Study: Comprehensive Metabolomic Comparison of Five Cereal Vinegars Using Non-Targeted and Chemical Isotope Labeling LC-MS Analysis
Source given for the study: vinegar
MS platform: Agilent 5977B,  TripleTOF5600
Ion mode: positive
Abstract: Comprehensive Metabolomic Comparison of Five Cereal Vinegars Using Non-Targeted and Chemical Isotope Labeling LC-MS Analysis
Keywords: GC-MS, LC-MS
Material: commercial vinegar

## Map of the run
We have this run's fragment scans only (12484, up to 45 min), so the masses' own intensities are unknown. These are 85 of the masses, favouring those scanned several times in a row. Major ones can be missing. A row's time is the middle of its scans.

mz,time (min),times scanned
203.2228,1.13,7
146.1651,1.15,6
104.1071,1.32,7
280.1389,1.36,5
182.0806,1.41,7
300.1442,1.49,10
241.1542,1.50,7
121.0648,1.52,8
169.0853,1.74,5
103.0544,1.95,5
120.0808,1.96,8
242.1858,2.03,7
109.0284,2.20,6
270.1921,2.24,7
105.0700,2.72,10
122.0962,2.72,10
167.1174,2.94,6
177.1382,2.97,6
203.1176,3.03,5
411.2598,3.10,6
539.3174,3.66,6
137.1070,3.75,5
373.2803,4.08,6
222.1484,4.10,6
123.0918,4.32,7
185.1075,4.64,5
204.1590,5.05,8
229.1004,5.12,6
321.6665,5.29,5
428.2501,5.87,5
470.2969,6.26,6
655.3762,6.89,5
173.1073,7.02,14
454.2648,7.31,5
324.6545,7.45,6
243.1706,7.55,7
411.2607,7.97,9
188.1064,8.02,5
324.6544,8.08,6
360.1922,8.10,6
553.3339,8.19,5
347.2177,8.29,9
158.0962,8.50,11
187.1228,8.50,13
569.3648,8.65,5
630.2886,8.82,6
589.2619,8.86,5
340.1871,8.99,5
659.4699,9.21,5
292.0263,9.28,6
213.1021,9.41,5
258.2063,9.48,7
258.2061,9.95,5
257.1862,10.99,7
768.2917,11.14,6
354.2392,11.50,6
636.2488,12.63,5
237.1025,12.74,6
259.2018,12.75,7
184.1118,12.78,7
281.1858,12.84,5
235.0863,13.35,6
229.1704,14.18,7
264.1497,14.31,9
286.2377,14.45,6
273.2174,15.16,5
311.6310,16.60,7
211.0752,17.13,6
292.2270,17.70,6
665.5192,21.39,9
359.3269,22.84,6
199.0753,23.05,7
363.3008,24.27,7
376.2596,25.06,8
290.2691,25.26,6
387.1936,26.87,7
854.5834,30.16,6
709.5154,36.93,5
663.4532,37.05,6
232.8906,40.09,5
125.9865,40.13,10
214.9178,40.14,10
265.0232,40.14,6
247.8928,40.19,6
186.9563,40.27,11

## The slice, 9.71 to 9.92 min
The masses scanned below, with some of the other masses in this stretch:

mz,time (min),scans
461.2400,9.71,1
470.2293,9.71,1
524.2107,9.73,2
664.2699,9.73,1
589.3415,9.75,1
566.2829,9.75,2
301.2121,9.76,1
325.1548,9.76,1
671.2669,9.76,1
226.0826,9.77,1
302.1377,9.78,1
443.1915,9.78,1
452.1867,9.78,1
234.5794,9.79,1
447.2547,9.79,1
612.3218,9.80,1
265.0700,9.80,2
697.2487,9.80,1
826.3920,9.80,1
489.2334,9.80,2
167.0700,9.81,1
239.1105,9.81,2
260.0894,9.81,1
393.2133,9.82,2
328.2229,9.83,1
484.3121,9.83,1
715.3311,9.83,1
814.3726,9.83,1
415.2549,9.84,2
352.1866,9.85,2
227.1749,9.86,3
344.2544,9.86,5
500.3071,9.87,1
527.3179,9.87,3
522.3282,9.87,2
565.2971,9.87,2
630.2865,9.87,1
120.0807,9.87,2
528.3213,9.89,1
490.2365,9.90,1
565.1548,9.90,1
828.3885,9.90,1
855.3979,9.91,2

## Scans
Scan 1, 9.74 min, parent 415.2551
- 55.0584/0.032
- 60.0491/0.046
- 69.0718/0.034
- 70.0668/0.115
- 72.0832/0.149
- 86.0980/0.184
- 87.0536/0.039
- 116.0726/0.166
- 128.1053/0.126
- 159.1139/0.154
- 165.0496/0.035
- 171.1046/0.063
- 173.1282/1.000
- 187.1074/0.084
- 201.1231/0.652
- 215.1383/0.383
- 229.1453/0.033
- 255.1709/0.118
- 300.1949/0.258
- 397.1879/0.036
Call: Ion C19H35N4O6+, likely [M+H]+ of C19H34N4O6; structure open.
Peak assignments: 159.1139: C7H15N2O2+ | 173.1282: C8H17N2O2+ | 187.1074: C8H15N2O3+ | 201.1231: C9H17N2O3+ | 215.1383: C10H19N2O3+ | 255.1709: C13H23N2O3+ (C6H12N2O3 lost)

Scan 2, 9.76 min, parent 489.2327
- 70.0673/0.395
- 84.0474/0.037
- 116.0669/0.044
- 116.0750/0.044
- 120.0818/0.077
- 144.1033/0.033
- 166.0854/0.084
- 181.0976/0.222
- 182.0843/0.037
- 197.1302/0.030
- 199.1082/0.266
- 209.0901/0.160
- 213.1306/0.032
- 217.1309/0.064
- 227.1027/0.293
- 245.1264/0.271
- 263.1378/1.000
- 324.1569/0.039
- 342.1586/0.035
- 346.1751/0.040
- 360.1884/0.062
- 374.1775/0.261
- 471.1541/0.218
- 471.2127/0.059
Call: Ion C24H33N4O7+, likely [M+H]+ of C24H32N4O7; structure open. Likely class: Polypeptides.
Peak assignments: 120.0818: C8H10N+ | 166.0854: C9H12NO2+ | 181.0976: C9H13N2O2+ | 199.1082: C9H15N2O3+ | 227.1027: C10H15N2O4+ | 263.1378: C14H19N2O3+ | 346.1751: C18H24N3O4+ (C6H9NO3 lost) | 374.1775: C15H26N4O7+•

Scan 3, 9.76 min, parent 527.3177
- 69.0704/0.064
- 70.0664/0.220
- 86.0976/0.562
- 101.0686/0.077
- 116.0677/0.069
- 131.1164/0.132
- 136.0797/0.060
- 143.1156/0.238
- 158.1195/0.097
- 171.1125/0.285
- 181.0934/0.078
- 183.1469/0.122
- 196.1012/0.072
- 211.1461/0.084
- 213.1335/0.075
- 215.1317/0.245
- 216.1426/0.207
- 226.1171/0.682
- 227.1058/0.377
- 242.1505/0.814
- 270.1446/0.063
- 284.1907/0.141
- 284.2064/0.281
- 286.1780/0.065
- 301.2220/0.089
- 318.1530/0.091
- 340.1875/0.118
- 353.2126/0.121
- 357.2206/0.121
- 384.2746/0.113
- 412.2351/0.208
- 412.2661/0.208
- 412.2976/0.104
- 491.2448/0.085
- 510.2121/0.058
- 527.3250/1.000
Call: Fragments with one fitting formula: 86.0976 C5H12N+, 70.0664 C4H8N+, 69.0704 C5H9+.

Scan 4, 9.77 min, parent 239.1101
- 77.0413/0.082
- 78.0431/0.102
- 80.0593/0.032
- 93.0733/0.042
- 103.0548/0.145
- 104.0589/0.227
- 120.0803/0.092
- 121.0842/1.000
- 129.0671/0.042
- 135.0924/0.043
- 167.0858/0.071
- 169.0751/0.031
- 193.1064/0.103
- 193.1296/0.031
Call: Ion formula C12H16NO4+; adduct and structure open. What was isolated is the M+1 isotope of that ion.

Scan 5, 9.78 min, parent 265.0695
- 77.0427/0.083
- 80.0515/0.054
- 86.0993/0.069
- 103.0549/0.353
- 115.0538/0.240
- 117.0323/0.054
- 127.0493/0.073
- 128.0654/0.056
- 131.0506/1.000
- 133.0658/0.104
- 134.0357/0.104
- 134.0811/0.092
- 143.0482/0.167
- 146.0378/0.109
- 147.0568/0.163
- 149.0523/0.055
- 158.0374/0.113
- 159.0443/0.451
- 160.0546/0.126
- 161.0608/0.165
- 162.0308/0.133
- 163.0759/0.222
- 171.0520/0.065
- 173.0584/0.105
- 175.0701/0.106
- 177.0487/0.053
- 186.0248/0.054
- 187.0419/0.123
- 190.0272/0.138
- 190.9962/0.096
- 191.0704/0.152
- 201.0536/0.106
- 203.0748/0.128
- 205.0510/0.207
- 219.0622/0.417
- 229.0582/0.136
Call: Ion C13H13O6+, likely [M+H]+ of C13H12O6; structure open.
Peak assignments: 103.0549: C8H7+ (C5H6O6 lost) | 115.0538: C9H7+ (C4H6O6 lost) | 117.0323: C8H5O+ (C5H8O5 lost) | 133.0658: C9H9O+ (C4H4O5 lost) | 134.0357: C8H6O2+• | 143.0482: C10H7O+ (C3H6O5 lost) | 158.0374: C10H6O2+• | 159.0443: C10H7O2+ (C3H6O4 lost) | 161.0608: C10H9O2+ (C3H4O4 lost) | 162.0308: C9H6O3+• | 163.0759: C10H11O2+ (C3H2O4 lost) | 173.0584: C11H9O2+ (C2H4O4 lost) | 190.0272: C10H6O4+• | 191.0704: C11H11O3+ (C2H2O3 lost) | 201.0536: C12H9O3+ (CH2O2 + H2O lost) | 205.0510: C11H9O4+ (C2H4O2 lost)

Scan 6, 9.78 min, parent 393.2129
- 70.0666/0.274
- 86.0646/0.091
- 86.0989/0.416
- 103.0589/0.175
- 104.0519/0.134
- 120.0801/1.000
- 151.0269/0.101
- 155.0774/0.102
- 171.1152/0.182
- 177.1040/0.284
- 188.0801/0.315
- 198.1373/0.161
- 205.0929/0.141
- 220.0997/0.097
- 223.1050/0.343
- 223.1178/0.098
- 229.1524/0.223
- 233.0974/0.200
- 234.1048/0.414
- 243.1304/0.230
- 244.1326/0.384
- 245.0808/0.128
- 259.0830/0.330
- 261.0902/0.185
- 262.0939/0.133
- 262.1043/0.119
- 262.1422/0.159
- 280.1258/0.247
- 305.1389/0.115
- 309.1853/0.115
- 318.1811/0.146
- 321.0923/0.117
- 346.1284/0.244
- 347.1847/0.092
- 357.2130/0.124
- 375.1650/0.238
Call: Ion C19H29N4O5+, likely [M+H]+ of C19H28N4O5; structure open. This scan alone may not settle the call.
Peak assignments: 120.0801: C8H10N+ | 151.0269: C7H5NO3+• | 205.0929: C6H13N4O4+ (C13H16O lost) | 223.1050: C6H15N4O5+ (C13H14 lost) | 223.1178: C10H15N4O2+ (C9H14O3 lost) | 233.0974: C17H13O+ | 234.1048: C17H14O+• | 244.1326: C15H18NO2+ (C4H11N3O3 lost) | 245.0808: C14H13O4+ (C5H16N4O lost) | 259.0830: C14H13NO4+• | 261.0902: C16H11N3O+• | 262.0939: C13H14N2O4+• | 262.1043: C12H14N4O3+• | 318.1811: C17H24N3O3+ (C2H5NO2 lost)

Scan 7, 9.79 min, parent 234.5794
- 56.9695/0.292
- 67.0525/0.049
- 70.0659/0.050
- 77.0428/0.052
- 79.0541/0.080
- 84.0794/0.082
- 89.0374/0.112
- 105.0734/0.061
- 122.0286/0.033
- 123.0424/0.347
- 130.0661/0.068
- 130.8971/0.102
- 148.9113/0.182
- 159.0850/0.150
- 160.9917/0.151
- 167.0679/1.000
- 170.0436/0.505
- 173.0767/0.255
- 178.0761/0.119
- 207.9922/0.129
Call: No confident match or formula.

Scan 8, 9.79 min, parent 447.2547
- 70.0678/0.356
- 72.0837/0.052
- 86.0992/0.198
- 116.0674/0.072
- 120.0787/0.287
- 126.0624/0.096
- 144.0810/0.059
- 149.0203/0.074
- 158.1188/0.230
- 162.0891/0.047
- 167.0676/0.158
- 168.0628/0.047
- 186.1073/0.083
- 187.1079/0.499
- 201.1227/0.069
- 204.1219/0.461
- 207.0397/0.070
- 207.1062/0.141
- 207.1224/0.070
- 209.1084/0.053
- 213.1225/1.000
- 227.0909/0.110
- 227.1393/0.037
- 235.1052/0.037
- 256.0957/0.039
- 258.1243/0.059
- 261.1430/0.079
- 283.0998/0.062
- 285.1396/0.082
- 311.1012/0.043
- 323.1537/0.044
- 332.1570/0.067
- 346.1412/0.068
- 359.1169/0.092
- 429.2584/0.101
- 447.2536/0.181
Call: Fragments with one fitting formula: 158.1188 C8H16NO2+, 144.0810 C10H10N+.

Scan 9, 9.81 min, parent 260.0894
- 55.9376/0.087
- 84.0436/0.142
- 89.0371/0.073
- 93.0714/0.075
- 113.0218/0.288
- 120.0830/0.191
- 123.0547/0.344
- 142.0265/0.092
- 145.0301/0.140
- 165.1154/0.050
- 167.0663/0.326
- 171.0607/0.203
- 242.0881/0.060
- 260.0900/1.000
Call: Best ion formula, uncertain: C12H15NNaO4+.

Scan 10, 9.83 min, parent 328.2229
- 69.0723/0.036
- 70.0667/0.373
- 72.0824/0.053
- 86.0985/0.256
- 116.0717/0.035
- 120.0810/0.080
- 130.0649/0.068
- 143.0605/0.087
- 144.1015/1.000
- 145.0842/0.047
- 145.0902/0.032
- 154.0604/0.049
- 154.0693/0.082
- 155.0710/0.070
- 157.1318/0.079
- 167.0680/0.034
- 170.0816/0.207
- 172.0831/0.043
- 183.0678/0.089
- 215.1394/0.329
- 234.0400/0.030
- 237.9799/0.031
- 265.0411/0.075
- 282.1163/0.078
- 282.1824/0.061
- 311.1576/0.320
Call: Ion C16H30N3O4+, likely [M+H]+ of C16H29N3O4; structure open.
Peak assignments: 120.0810: C8H10N+ | 130.0649: C9H8N+ | 143.0605: C9H7N2+ | 144.1015: C7H14NO2+ (C9H16N2O2 lost) | 154.0604: C6H8N3O2+ (C10H22O2 lost) | 155.0710: C8H11O3+ (C8H19N3O lost) | 170.0816: C8H12NO3+ (C8H18N2O lost) | 215.1394: C10H19N2O3+ (C6H11NO lost) | 282.1824: C14H24N3O3+ (C2H6O lost)

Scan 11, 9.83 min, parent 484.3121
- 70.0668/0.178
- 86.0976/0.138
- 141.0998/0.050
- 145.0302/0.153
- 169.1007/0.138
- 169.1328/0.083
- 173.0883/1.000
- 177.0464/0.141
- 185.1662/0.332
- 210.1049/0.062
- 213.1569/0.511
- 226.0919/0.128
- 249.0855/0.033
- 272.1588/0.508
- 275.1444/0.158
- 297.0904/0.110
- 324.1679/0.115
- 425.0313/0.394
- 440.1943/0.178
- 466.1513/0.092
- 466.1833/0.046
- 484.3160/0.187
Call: Best ion formula, uncertain: C23H42N5O6+.

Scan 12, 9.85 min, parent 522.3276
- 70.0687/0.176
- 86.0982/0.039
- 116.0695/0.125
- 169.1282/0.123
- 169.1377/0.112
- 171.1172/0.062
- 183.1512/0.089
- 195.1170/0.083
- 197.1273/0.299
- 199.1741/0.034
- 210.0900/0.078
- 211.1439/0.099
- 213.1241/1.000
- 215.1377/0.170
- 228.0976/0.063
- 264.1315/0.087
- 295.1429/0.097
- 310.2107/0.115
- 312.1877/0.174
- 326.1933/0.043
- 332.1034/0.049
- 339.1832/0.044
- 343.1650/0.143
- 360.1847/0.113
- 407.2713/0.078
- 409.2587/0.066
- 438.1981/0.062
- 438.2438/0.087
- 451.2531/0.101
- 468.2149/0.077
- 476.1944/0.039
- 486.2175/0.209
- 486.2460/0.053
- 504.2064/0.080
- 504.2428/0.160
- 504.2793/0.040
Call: Best ion formula, uncertain: C26H44N5O6+.
Chance of each structure for C26H43N5O6 [M+H]+: CC(C)CC(N)C(=O)N1CCCC1C(=O)NC(C(=O)N1CCCC1C(=O)N1CCCC1C(=O)O)C(C)C 0.38 | something else 0.62
Peak assignments: 171.1172: C13H15+ | 195.1170: C15H15+ | 211.1439: C11H19N2O2+ | 213.1241: C10H17N2O3+ | 228.0976: C9H14N3O4+ | 312.1877: C10H26N5O6+ | 360.1847: C23H24N2O2+• | 451.2531: C22H35N4O6+ (C4H9N lost)

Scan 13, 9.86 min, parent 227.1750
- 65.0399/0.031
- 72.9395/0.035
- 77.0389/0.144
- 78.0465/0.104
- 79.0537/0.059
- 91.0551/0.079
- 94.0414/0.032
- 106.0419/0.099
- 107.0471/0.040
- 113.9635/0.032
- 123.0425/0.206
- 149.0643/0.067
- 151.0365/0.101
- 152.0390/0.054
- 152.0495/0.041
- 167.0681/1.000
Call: Unassigned.

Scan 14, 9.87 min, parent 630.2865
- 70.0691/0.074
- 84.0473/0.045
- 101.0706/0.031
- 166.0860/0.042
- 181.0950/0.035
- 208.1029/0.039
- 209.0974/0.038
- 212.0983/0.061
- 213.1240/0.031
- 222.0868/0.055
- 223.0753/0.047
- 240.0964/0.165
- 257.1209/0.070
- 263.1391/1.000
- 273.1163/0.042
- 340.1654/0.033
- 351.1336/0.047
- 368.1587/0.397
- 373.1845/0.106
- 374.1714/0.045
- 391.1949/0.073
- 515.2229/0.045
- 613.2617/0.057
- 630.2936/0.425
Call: Ion C29H40N7O9+, likely [M+H]+ of C29H39N7O9; structure open. This scan alone may not settle the call.
Chance of each structure for C29H39N7O9 [M+H]+: NC(=O)CCC(NC(=O)C1CCC(=O)N1)C(=O)NC(CCC(N)=O)C(=O)NC(Cc1ccccc1)C(=O)N1CCCC1C(=O)O (in silico) 0.15 | something else 0.85
Peak assignments: 166.0860: C9H12NO2+ | 222.0868: C10H12N3O3+ | 223.0753: C15H11O2+ | 263.1391: C14H19N2O3+ | 351.1336: C20H19N2O4+ | 515.2229: C24H31N6O7+ (C5H9NO2 lost) | 613.2617: C29H37N6O9+ (NH3 lost) | 630.2936: C29H40N7O9+ precursor

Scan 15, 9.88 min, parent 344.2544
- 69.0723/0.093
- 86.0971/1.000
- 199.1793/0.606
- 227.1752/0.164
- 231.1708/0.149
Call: Ion C17H34N3O4+, likely [M+H]+ of C17H33N3O4; structure open.
Chance of each structure for C17H33N3O4 [M+H]+: Ile-Ile-Val, CCC(C)C(N)C(=O)NC(C(=O)NC(C(=O)O)C(C)C)C(C)CC 0.18 | Leu-Ile-Val, CCC(C)C(NC(=O)C(N)CC(C)C)C(=O)NC(C(=O)O)C(C)C 0.07 | Ile-Leu-Val, CCC(C)C(N)C(=O)NC(CC(C)C)C(=O)NC(C(=O)O)C(C)C 0.07 | Leu-Leu-Val, CC(C)CC(N)C(=O)NC(CC(C)C)C(=O)NC(C(=O)O)C(C)C 0.05 | something else 0.63
Peak assignments: 86.0971: C5H12N+ | 199.1793: C11H23N2O+ (C6H11NO3 lost) | 227.1752: C12H23N2O2+ (C5H11NO2 lost) | 231.1708: C11H23N2O3+ (C6H11NO lost)

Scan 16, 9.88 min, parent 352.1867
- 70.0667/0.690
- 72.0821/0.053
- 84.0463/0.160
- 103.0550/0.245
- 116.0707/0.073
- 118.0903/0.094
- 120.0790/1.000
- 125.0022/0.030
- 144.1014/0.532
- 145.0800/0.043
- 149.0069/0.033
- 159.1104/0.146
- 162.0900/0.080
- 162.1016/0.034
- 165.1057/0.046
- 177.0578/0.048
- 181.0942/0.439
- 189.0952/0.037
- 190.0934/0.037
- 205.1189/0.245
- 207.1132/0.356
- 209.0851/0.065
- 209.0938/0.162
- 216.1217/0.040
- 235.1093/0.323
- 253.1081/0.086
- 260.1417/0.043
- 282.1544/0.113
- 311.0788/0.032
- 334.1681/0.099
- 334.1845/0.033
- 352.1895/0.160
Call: Best ion formula, uncertain: C17H26N3O5+.
Chance of each structure for C17H25N3O5 [M+H]+: Phe-Ser-Val, CC(C)C(NC(=O)C(CO)NC(=O)C(N)Cc1ccccc1)C(=O)O 0.20 | Ser-Phe-Val, CC(C)C(NC(=O)C(Cc1ccccc1)NC(=O)C(N)CO)C(=O)O 0.16 | CC(C)C(NC(=O)C(Cc1ccccc1)NC(=O)C(O)CN)C(=O)O 0.06 | something else 0.58
Peak assignments: 103.0550: C8H7+ | 116.0707: C5H10NO2+ | 144.1014: C7H14NO2+ | 205.1189: C8H17N2O4+ (C9H9NO lost) | 207.1132: C11H15N2O2+ (C6H11NO3 lost) | 235.1093: C12H15N2O3+ (C5H11NO2 lost) | 253.1081: C13H17O5+ (C4H9N3 lost) | 352.1895: C17H26N3O5+ precursor

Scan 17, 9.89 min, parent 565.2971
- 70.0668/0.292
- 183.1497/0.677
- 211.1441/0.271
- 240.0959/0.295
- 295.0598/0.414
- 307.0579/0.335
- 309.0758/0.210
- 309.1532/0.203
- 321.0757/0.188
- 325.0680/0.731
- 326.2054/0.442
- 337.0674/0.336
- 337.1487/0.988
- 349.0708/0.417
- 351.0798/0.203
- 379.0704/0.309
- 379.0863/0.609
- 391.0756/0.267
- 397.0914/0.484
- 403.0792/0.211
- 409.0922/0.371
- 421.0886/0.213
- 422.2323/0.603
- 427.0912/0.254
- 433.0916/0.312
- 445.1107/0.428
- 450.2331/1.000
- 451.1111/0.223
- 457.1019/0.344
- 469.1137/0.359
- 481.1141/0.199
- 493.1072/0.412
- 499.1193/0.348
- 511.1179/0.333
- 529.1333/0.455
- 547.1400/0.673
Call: Best ion formula, uncertain: C26H41N6O8+. The call may need more than this one scan.

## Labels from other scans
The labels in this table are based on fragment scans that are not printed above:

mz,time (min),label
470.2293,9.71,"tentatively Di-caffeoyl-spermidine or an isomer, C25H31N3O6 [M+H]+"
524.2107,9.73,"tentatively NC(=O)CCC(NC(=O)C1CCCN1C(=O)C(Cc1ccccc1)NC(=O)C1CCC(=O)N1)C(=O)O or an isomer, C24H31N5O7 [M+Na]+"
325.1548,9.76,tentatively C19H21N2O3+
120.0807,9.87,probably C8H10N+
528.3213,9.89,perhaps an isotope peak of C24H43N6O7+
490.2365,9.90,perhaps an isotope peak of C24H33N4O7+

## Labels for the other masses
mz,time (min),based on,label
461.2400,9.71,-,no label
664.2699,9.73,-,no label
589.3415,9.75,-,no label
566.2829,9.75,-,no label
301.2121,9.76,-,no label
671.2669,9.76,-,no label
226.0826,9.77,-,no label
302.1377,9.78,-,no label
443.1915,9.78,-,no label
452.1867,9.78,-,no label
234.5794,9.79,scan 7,no label
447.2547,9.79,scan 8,no label
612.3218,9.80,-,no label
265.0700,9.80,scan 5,probably C13H12O6 [M+H]+
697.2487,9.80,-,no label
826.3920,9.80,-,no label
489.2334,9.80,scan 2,probably C24H32N4O7 [M+H]+
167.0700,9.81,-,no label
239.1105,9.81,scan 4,perhaps an isotope peak of C12H16NO4+
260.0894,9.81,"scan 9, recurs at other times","tentatively C12H15NNaO4+ (perhaps background, or a peak's tail)"
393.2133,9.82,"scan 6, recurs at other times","probably C19H28N4O5 [M+H]+ (perhaps background, or a peak's tail)"
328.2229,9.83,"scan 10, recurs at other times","probably C16H29N3O4 [M+H]+ (perhaps background, or a peak's tail)"
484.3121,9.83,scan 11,tentatively C23H42N5O6+
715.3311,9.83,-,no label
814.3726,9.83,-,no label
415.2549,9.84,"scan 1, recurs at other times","probably C19H34N4O6 [M+H]+ (perhaps background, or a peak's tail)"
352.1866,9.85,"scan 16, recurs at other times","tentatively C17H26N3O5+ (perhaps background, or a peak's tail)"
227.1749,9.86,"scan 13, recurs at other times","no label (perhaps background, or a peak's tail)"
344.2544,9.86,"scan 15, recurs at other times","probably C17H33N3O4 [M+H]+ (perhaps background, or a peak's tail)"
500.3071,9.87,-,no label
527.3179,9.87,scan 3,no label
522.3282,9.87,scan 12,tentatively C26H44N5O6+
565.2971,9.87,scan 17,tentatively C26H41N6O8+
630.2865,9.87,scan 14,probably C29H39N7O9 [M+H]+
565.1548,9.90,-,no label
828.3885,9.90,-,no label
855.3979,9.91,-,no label